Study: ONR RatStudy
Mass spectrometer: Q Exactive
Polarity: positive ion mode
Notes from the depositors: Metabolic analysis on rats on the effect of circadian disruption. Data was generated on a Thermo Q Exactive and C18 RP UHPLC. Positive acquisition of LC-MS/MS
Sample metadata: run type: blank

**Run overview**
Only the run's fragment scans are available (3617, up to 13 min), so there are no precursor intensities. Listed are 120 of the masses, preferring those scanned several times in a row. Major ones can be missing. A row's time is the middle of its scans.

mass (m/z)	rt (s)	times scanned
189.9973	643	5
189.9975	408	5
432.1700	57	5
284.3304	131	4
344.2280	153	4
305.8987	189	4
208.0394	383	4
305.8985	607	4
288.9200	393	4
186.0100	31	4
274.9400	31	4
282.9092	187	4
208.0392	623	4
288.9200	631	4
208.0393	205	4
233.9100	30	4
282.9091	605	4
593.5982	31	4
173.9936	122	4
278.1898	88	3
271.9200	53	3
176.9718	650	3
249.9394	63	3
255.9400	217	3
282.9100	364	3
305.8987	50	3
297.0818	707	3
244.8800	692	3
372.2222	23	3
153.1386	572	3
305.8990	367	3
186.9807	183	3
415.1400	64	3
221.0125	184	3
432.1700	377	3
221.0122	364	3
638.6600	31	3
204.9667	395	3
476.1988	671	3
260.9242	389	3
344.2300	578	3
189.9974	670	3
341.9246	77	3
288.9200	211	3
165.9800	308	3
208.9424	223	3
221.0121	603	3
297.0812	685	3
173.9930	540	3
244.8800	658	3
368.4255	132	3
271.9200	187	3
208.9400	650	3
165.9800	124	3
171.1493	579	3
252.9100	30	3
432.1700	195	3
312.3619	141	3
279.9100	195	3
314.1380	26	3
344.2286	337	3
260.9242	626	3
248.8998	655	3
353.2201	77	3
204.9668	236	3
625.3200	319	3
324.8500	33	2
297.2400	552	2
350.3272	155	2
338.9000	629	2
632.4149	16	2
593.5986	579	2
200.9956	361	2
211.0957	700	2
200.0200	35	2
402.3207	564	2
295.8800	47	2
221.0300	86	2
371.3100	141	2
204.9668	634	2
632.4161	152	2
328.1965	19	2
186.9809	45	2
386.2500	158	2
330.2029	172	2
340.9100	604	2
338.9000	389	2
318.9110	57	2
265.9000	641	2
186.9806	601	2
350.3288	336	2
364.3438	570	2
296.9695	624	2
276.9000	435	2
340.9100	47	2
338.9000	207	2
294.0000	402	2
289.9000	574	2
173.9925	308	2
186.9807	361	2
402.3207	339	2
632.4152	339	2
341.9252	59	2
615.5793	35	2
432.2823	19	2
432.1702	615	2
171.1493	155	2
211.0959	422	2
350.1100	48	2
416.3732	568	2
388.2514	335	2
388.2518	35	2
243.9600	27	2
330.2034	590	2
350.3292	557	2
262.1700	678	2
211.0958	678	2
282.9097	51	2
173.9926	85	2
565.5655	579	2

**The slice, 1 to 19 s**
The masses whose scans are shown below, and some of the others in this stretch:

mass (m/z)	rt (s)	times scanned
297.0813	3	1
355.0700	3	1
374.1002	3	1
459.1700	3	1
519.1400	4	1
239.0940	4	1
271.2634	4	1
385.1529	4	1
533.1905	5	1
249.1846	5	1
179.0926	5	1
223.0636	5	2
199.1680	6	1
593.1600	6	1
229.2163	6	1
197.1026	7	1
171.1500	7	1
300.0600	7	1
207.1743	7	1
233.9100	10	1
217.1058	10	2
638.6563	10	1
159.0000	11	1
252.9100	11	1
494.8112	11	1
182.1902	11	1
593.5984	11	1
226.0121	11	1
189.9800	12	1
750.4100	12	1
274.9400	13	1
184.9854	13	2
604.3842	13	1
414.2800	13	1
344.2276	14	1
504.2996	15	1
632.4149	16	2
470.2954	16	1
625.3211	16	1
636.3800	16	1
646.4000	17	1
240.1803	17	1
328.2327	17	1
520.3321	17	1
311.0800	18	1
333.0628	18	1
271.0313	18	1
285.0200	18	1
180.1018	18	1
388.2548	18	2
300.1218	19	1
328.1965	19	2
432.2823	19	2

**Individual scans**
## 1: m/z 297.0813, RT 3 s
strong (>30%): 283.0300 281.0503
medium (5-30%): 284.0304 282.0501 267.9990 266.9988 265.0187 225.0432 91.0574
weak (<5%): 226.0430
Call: Likely iron adduct ion: FeC10H25O4S+. Estimated probability 0.68.

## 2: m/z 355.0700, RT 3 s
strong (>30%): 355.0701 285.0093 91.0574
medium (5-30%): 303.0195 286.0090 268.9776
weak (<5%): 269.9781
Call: Reads as siloxane background ion. Estimated probability 0.95.

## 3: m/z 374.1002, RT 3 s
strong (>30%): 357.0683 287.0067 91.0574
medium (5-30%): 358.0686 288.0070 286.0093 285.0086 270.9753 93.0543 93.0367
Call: Unassigned.

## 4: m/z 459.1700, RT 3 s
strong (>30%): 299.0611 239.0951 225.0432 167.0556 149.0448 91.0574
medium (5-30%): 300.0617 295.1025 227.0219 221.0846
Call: Reads as siloxane background ion. Estimated probability 0.95.

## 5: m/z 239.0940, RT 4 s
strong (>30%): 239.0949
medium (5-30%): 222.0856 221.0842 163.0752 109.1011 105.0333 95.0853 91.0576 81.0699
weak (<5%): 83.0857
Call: Candidate ion formulas, none certain: C9H19O5S+ 0.15. Precursor loses H2O to 221.0842.

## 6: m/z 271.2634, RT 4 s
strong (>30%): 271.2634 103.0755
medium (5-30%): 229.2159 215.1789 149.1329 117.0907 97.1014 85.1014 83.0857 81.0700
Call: Ion C17H35O2+, likely [M+H]+ of C17H34O2; structure open. Estimated probability 0.89. Class: Fatty Acyls. A better scan would help confirm this.
Peak formulas, by exact mass: 271.2634 = precursor | 229.2159 = C14H29O2+ (loss of C3H6) | 149.1329 = C11H17+ | 117.0907 = C6H13O2+ (loss of C11H22) | 103.0755 = C5H11O2+ (loss of C12H24) | 97.1014 = C7H13+ (loss of C10H22O2) | 85.1014 = C6H13+ (loss of C11H22O2) | 83.0857 = C6H11+ (loss of C11H24O2) | 81.0700 = C6H9+

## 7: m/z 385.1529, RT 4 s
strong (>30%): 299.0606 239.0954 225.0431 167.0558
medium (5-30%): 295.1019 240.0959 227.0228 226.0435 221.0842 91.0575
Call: Reads as siloxane background ion. Estimated probability 0.95.

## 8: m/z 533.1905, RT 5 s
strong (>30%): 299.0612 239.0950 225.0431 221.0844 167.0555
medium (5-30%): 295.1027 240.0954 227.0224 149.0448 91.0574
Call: Reads as siloxane background ion. Estimated probability 0.95.

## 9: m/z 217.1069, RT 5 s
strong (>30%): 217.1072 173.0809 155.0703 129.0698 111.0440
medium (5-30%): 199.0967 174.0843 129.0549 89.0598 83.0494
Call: Tentatively Lactone G (AA-DEG), O=C1CCCCC(=O)OCCOCCO1 or a related isomer (C10H16O5, [M+H]+). Estimated probability 0.61.
Peak formulas, by exact mass: 217.1072 = precursor | 199.0967 = C10H15O4+ (loss of H2O) | 173.0809 = C8H13O4+ (loss of C2H4O) | 155.0703 = C8H11O3+ (loss of C2H6O2) | 129.0549 = C6H9O3+ (loss of C4H8O2) | 111.0440 = C6H7O2+ (loss of C4H10O3) | 89.0598 = C4H9O2+ (loss of C6H8O3) | 83.0494 = C5H7O+ (loss of C5H10O4)
Candidates for C10H16O5 [M+H]+, with the chance of each: Lactone G (AA-DEG), O=C1CCCCC(=O)OCCOCCO1, p=31% | other, p=69%

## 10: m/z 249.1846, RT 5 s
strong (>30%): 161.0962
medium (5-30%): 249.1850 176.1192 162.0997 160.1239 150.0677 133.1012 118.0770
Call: Ion C16H25O2+, likely [M+H]+ of C16H24O2; structure open. Estimated probability 0.86.
Peak formulas, by exact mass: 249.1850 = precursor | 161.0962 = C11H13O+ (loss of C5H12O) | 160.1239 = C12H16+• | 150.0677 = C9H10O2+• | 133.1012 = C10H13+ (loss of C6H12O2)

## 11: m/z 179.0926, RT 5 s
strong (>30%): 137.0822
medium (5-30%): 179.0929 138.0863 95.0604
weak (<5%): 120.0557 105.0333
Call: Ion formula C8H11N4O+; adduct and structure open. Estimated probability 1.00.
Peak formulas, by exact mass: 179.0929 = precursor | 137.0822 = C6H9N4+ (loss of C2H2O) | 95.0604 = C5H7N2+ (loss of C3H4N2O)

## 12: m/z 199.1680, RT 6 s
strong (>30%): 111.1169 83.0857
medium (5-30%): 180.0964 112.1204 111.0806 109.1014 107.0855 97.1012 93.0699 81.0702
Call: Ion formula probably C12H23O2+. The call may need more than this one scan. Estimated probability 0.69.
Peak formulas, by exact mass: 111.1169 = C8H15+ (loss of C4H8O2) | 111.0806 = C7H11O+ (loss of C5H12O) | 109.1014 = C8H13+ (loss of C4H10O2) | 107.0855 = C8H11+ | 97.1012 = C7H13+ (loss of C5H10O2) | 93.0699 = C7H9+ | 83.0857 = C6H11+ (loss of C6H12O2) | 81.0702 = C6H9+ (loss of C6H14O2)

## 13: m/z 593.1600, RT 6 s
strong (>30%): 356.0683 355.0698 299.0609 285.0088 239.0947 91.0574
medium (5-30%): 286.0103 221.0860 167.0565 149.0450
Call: Reads as siloxane background ion. Estimated probability 0.95.

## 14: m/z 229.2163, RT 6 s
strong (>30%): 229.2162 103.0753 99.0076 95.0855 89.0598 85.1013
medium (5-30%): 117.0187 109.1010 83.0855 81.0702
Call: Ion formula C14H29O2+; adduct and structure open. Estimated probability 1.00. Class: Fatty Acyls.
Peak formulas, by exact mass: 229.2162 = precursor | 109.1010 = C8H13+ | 103.0753 = C5H11O2+ (loss of C9H18) | 95.0855 = C7H11+ | 85.1013 = C6H13+ (loss of C8H16O2) | 83.0855 = C6H11+ (loss of C8H18O2) | 81.0702 = C6H9+

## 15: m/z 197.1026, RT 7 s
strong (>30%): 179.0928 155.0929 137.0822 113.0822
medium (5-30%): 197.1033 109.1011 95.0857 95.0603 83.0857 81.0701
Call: Ion C8H13N4O2+, likely [M+H]+ of C8H12N4O2; structure open. Estimated probability 0.91.
Peak formulas, by exact mass: 197.1033 = precursor | 179.0928 = C8H11N4O+ (loss of H2O) | 155.0929 = C6H11N4O+ (loss of C2H2O) | 137.0822 = C6H9N4+ (loss of C2H4O2) | 113.0822 = C4H9N4+ (loss of C4H4O2) | 95.0603 = C5H7N2+ (loss of C3H6N2O2) | 83.0857 = C6H11+ (loss of C2H2N4O2) | 81.0701 = C6H9+ (loss of C2H4N4O2)

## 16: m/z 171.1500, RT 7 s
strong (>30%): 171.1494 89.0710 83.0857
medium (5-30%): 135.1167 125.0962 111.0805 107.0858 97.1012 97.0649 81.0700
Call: Ion C9H19N2O+, likely [M+H]+ of C9H18N2O; structure open. A better scan would help confirm this. Estimated probability 0.83.
Peak formulas, by exact mass: 171.1494 = precursor | 125.0962 = C8H13O+ (loss of CH6N2) | 111.0805 = C7H11O+ (loss of C2H8N2) | 107.0858 = C8H11+ | 97.1012 = C7H13+ (loss of C2H6N2O) | 97.0649 = C6H9O+ (loss of C3H10N2) | 89.0710 = C3H9N2O+ (loss of C6H10) | 83.0857 = C6H11+ (loss of C3H8N2O) | 81.0700 = C6H9+ (loss of C3H10N2O)

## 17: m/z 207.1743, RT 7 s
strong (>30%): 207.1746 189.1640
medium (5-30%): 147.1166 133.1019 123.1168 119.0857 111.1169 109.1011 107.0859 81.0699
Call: Ion C14H23O+, likely [M+H]+ of C14H22O; structure open. Estimated probability 0.91.
Peak formulas, by exact mass: 207.1746 = precursor | 189.1640 = C14H21+ (loss of H2O) | 147.1166 = C11H15+ (loss of C3H8O) | 133.1019 = C10H13+ (loss of C4H10O) | 123.1168 = C9H15+ (loss of C5H8O) | 119.0857 = C9H11+ (loss of C5H12O) | 111.1169 = C8H15+ (loss of C6H8O) | 109.1011 = C8H13+ (loss of C6H10O) | 107.0859 = C8H11+ (loss of C6H12O) | 81.0699 = C6H9+ (loss of C8H14O)

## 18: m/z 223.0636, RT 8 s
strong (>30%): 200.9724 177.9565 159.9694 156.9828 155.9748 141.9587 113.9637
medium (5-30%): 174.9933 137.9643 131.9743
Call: Reads as inorganic or metal-containing ion. Estimated probability 0.80.

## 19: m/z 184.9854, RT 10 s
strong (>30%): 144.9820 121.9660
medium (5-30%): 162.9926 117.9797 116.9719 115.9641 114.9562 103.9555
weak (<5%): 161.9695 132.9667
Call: Reads as inorganic or metal-containing ion. Estimated probability 0.80.

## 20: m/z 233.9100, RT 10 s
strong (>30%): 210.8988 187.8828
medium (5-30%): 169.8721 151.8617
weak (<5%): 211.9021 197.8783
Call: Reads as inorganic or metal-containing ion. Estimated probability 0.80.

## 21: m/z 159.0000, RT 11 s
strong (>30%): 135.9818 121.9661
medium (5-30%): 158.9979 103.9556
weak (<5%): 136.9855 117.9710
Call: Reads as inorganic or metal-containing ion. Estimated probability 0.80.

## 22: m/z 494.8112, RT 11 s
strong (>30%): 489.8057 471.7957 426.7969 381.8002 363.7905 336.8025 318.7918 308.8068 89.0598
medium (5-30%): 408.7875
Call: Reads as inorganic or metal-containing ion. Estimated probability 0.80.

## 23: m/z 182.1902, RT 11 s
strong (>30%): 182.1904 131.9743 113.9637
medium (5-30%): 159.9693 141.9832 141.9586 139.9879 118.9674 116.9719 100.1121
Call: Ion formula C12H24N+; adduct and structure open. Much of the strong signal is not assigned to this ion.

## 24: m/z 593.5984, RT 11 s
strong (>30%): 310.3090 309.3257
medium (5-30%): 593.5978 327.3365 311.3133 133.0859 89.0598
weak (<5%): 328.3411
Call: Ion formula C38H77N2O2+; adduct and structure open. Estimated probability 1.00. Class: Fatty Acyls.
Peak formulas, by exact mass: 593.5978 = precursor | 327.3365 = C20H43N2O+ | 310.3090 = C20H40NO+ | 309.3257 = C20H41N2+

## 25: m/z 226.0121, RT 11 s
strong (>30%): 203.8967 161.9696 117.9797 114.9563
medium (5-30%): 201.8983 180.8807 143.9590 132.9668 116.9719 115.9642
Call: Reads as inorganic or metal-containing ion. Estimated probability 0.80.

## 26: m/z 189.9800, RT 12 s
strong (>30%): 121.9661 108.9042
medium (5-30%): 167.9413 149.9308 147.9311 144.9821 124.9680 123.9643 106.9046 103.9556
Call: Reads as inorganic or metal-containing ion. Estimated probability 0.80.

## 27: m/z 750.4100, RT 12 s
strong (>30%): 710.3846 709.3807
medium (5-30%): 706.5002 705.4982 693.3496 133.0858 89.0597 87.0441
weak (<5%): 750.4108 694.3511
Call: Unassigned.

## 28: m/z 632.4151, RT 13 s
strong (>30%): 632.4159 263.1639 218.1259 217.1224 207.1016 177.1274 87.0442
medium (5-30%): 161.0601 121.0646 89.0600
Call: Ion formula probably C36H58NO8+. Estimated probability 0.74.
Peak formulas, by exact mass: 632.4159 = precursor | 263.1639 = C16H23O3+ | 217.1224 = C14H17O2+ | 207.1016 = C12H15O3+ | 177.1274 = C12H17O+ | 161.0601 = C10H9O2+ | 121.0646 = C8H9O+ | 87.0442 = C4H7O2+
Candidates for C36H54O8 [M+NH4]+, with the chance of each: Cc1cc(CCC(=O)OCCOCCCCOCCOC(=O)CCc2cc(C)c(O)c(C(C)(C)C)c2)cc(C(C)(C)C)c1O (in silico), p=16% | other, p=84%

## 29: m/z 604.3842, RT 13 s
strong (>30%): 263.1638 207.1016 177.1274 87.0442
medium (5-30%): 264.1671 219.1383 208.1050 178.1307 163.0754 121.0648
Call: Cc1cc(CCC(=O)OCCOCCOCCOC(=O)CCc2cc(C)c(O)c(C(C)(C)C)c2)cc(C(C)(C)C)c1O or a close isomer (C34H50O8, [M+NH4]+). Estimated probability 0.94.
Peak formulas, by exact mass: 263.1638 = C16H23O3+ | 219.1383 = C14H19O2+ | 207.1016 = C12H15O3+ | 177.1274 = C12H17O+ | 163.0754 = C10H11O2+ | 121.0648 = C8H9O+ | 87.0442 = C4H7O2+
Candidates for C34H50O8 [M+NH4]+, with the chance of each: Cc1cc(CCC(=O)OCCOCCOCCOC(=O)CCc2cc(C)c(O)c(C(C)(C)C)c2)cc(C(C)(C)C)c1O, p=43% | other, p=57%

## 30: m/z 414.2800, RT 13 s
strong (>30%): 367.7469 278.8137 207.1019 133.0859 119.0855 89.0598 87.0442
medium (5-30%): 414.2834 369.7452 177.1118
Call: No confident match or formula.

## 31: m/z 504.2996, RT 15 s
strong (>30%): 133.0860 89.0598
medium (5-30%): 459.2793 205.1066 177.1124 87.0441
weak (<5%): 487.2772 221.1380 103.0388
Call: Ion C21H46NO12+, likely [M+NH4]+ of C21H42O12; structure open. Estimated probability 0.98. Class: Carboxylic acids and derivatives.
Peak formulas, by exact mass: 487.2772 = C21H43O12+ (loss of NH3) | 459.2793 = C20H43O11+ (loss of CH3NO) | 221.1380 = C10H21O5+ | 205.1066 = C9H17O5+ | 177.1124 = C8H17O4+ | 133.0860 = C6H13O3+ | 103.0388 = C4H7O3+ | 89.0598 = C4H9O2+ | 87.0441 = C4H7O2+
Candidates for C21H42O12 [M+NH4]+, with the chance of each: O=C(O)CCOCCOCCOCCOCCOCCOCCOCCOCCOCCO, p=15% | COC(=O)COCCOCCOCCOCCOCCOCCOCCOCCOCCO, p=7% | other, p=78%

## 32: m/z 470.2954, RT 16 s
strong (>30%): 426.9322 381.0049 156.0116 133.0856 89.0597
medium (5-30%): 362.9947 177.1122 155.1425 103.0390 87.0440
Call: Ion C21H44NO10+, likely [M+NH4]+ of C21H40O10; structure open. Estimated probability 0.75.
Peak formulas, by exact mass: 177.1122 = C8H17O4+ | 155.1425 = C10H19O+ | 133.0856 = C6H13O3+ | 103.0390 = C4H7O3+ | 89.0597 = C4H9O2+ | 87.0440 = C4H7O2+
Candidates for C21H40O10 [M+NH4]+, with the chance of each: C#CCOCCOCCOCCOCCOCCOCCOCCOCCOCCO, p=38% | other, p=62%

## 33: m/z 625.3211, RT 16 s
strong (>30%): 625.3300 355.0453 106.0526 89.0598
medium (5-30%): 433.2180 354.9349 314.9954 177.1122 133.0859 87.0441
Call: Unknown.

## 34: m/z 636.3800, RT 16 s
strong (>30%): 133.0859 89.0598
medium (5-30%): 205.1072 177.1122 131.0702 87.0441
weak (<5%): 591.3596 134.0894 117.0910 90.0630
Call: Ion C27H58NO15+, likely [M+NH4]+ of C27H54O15; structure open. Estimated probability 0.98. Class: Carboxylic acids and derivatives.
Peak formulas, by exact mass: 591.3596 = C26H55O14+ (loss of CH3NO) | 205.1072 = C9H17O5+ | 177.1122 = C8H17O4+ | 133.0859 = C6H13O3+ | 131.0702 = C6H11O3+ | 117.0910 = C6H13O2+ | 89.0598 = C4H9O2+ | 87.0441 = C4H7O2+
Candidates for C27H54O15 [M+NH4]+, with the chance of each: O=C(O)CCOCCOCCOCCOCCOCCOCCOCCOCCOCCOCCOCCOCCO, p=18% | COC(=O)COCCOCCOCCOCCOCCOCCOCCOCCOCCOCCOCCOCCO, p=13% | O=COCCOCCOCCOCCOCCOCCOCCOCCOCCOCCOCCOCCOCCO (in silico), p=5% | other, p=64%

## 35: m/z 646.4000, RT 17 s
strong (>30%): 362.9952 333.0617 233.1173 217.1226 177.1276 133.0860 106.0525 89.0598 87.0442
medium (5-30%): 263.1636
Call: No annotation.

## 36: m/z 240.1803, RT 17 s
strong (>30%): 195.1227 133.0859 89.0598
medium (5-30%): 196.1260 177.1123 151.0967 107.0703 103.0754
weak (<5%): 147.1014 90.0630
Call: [M+NH4]+ of C10H22O5, probably 3,6,9,12-Tetraoxatetradecan-1-ol, CCOCCOCCOCCOCCO. Estimated probability 0.72.
Peak formulas, by exact mass: 195.1227 = C8H19O5+ (loss of C2H7N) | 177.1123 = C8H17O4+ | 151.0967 = C6H15O4+ (*OCCOCCOCCO) | 107.0703 = C4H11O3+ (*OCCOCCO) | 103.0754 = C5H11O2+ (*COCCOCC) | 89.0598 = C4H9O2+
Candidates for C10H22O5 [M+NH4]+, with the chance of each: 3,6,9,12-Tetraoxatetradecan-1-ol, CCOCCOCCOCCOCCO, p=72% | other, p=28%

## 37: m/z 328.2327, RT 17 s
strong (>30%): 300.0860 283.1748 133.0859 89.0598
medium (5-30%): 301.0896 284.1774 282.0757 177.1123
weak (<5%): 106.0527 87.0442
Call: Ion formula probably C14H34NO7+. The call may need more than this one scan. Estimated probability 0.58.
Peak formulas, by exact mass: 283.1748 = C12H27O7+ (loss of C2H7N) | 177.1123 = C8H17O4+ | 133.0859 = C6H13O3+ | 89.0598 = C4H9O2+ | 87.0442 = C4H7O2+
Candidates for C14H30O7 [M+NH4]+, with the chance of each: CCC(CO)(CO)COCCOCCOCCOCCO, p=22% | other, p=78%

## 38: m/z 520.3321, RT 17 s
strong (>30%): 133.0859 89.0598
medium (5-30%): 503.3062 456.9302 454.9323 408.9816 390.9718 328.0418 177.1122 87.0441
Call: Ion formula probably C22H50NO12+. The call may need more than this one scan. Estimated probability 0.62.
Peak formulas, by exact mass: 503.3062 = C22H47O12+ (loss of NH3) | 177.1122 = C8H17O4+ | 133.0859 = C6H13O3+ | 89.0598 = C4H9O2+ | 87.0441 = C4H7O2+
Candidates for C22H46O12 [M+NH4]+, with the chance of each: undecaethylene glycol, OCCOCCOCCOCCOCCOCCOCCOCCOCCOCCOCCO, p=44% | other, p=56%

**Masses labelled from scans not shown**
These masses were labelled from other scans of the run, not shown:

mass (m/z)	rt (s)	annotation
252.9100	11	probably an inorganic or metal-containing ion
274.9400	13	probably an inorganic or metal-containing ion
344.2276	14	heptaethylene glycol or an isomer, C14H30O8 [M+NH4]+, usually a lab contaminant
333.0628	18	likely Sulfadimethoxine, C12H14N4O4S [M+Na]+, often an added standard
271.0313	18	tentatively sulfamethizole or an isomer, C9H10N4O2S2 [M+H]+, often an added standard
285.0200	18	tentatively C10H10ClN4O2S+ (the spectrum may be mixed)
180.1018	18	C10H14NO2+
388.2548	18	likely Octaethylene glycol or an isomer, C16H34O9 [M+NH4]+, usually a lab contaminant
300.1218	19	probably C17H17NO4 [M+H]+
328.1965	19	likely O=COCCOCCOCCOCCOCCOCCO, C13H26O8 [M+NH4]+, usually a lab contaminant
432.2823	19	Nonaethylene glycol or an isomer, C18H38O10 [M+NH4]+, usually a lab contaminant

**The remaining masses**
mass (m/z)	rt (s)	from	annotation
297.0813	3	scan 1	probably an iron adduct ion
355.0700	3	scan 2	probably a siloxane background ion
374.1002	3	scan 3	unknown
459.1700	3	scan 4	probably a siloxane background ion
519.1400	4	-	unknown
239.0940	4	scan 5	unknown
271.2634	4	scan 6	probably C17H34O2 [M+H]+
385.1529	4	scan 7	probably a siloxane background ion
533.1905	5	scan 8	probably a siloxane background ion
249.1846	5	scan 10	probably C16H24O2 [M+H]+
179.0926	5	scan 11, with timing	probably [M+H-H2O]+ of the molecule that gives 197.1026 (C8H12N4O2)
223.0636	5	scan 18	probably an inorganic or metal-containing ion
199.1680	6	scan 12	tentatively C12H23O2+
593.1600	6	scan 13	probably a siloxane background ion
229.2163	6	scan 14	C14H29O2+
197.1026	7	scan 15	probably C8H12N4O2 [M+H]+
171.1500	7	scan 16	probably C9H18N2O [M+H]+
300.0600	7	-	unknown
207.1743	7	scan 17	probably C14H22O [M+H]+
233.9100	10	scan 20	probably an inorganic or metal-containing ion
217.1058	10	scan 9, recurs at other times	tentatively Lactone G (AA-DEG) or an isomer, C10H16O5 [M+H]+, usually a lab contaminant (perhaps background, or a peak's tail)
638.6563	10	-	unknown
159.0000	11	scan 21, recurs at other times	probably an inorganic or metal-containing ion (perhaps background, or a peak's tail)
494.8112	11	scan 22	probably an inorganic or metal-containing ion
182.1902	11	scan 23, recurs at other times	probably C12H24N+ (the spectrum may be mixed) (perhaps background, or a peak's tail)
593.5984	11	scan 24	C38H77N2O2+
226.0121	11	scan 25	probably an inorganic or metal-containing ion
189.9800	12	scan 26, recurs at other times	probably an inorganic or metal-containing ion (perhaps background, or a peak's tail)
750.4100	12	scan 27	unknown
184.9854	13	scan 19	probably an inorganic or metal-containing ion
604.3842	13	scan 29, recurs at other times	Cc1cc(CCC(=O)OCCOCCOCCOC(=O)CCc2cc(C)c(O)c(C(C)(C)C)c2)cc(C(C)(C)C)c1O or an isomer, C34H50O8 [M+NH4]+, usually a lab contaminant (perhaps background, or a peak's tail)
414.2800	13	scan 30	unknown
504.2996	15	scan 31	probably C21H42O12 [M+NH4]+
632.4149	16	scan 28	tentatively C36H58NO8+
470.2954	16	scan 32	probably C21H40O10 [M+NH4]+
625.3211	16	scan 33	unknown
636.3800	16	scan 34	probably C27H54O15 [M+NH4]+
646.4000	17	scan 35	unknown
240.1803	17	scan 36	likely 3,6,9,12-Tetraoxatetradecan-1-ol, C10H22O5 [M+NH4]+, usually a lab contaminant
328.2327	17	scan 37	tentatively C14H34NO7+
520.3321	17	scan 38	tentatively C22H50NO12+
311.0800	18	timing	probably [M+H]+ of the molecule that gives 333.0628 (likely Sulfadimethoxine), often an added standard

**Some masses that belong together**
- At 7 s, 2 masses probably come from one molecule, C8H12N4O2: 197.1026 [M+H]+ and 179.0926 [M+H-H2O]+.
- At 18 s, 2 masses probably come from one molecule, likely Sulfadimethoxine (C12H14N4O4S), often an added standard: 333.0628 [M+Na]+ and 311.0800 [M+H]+.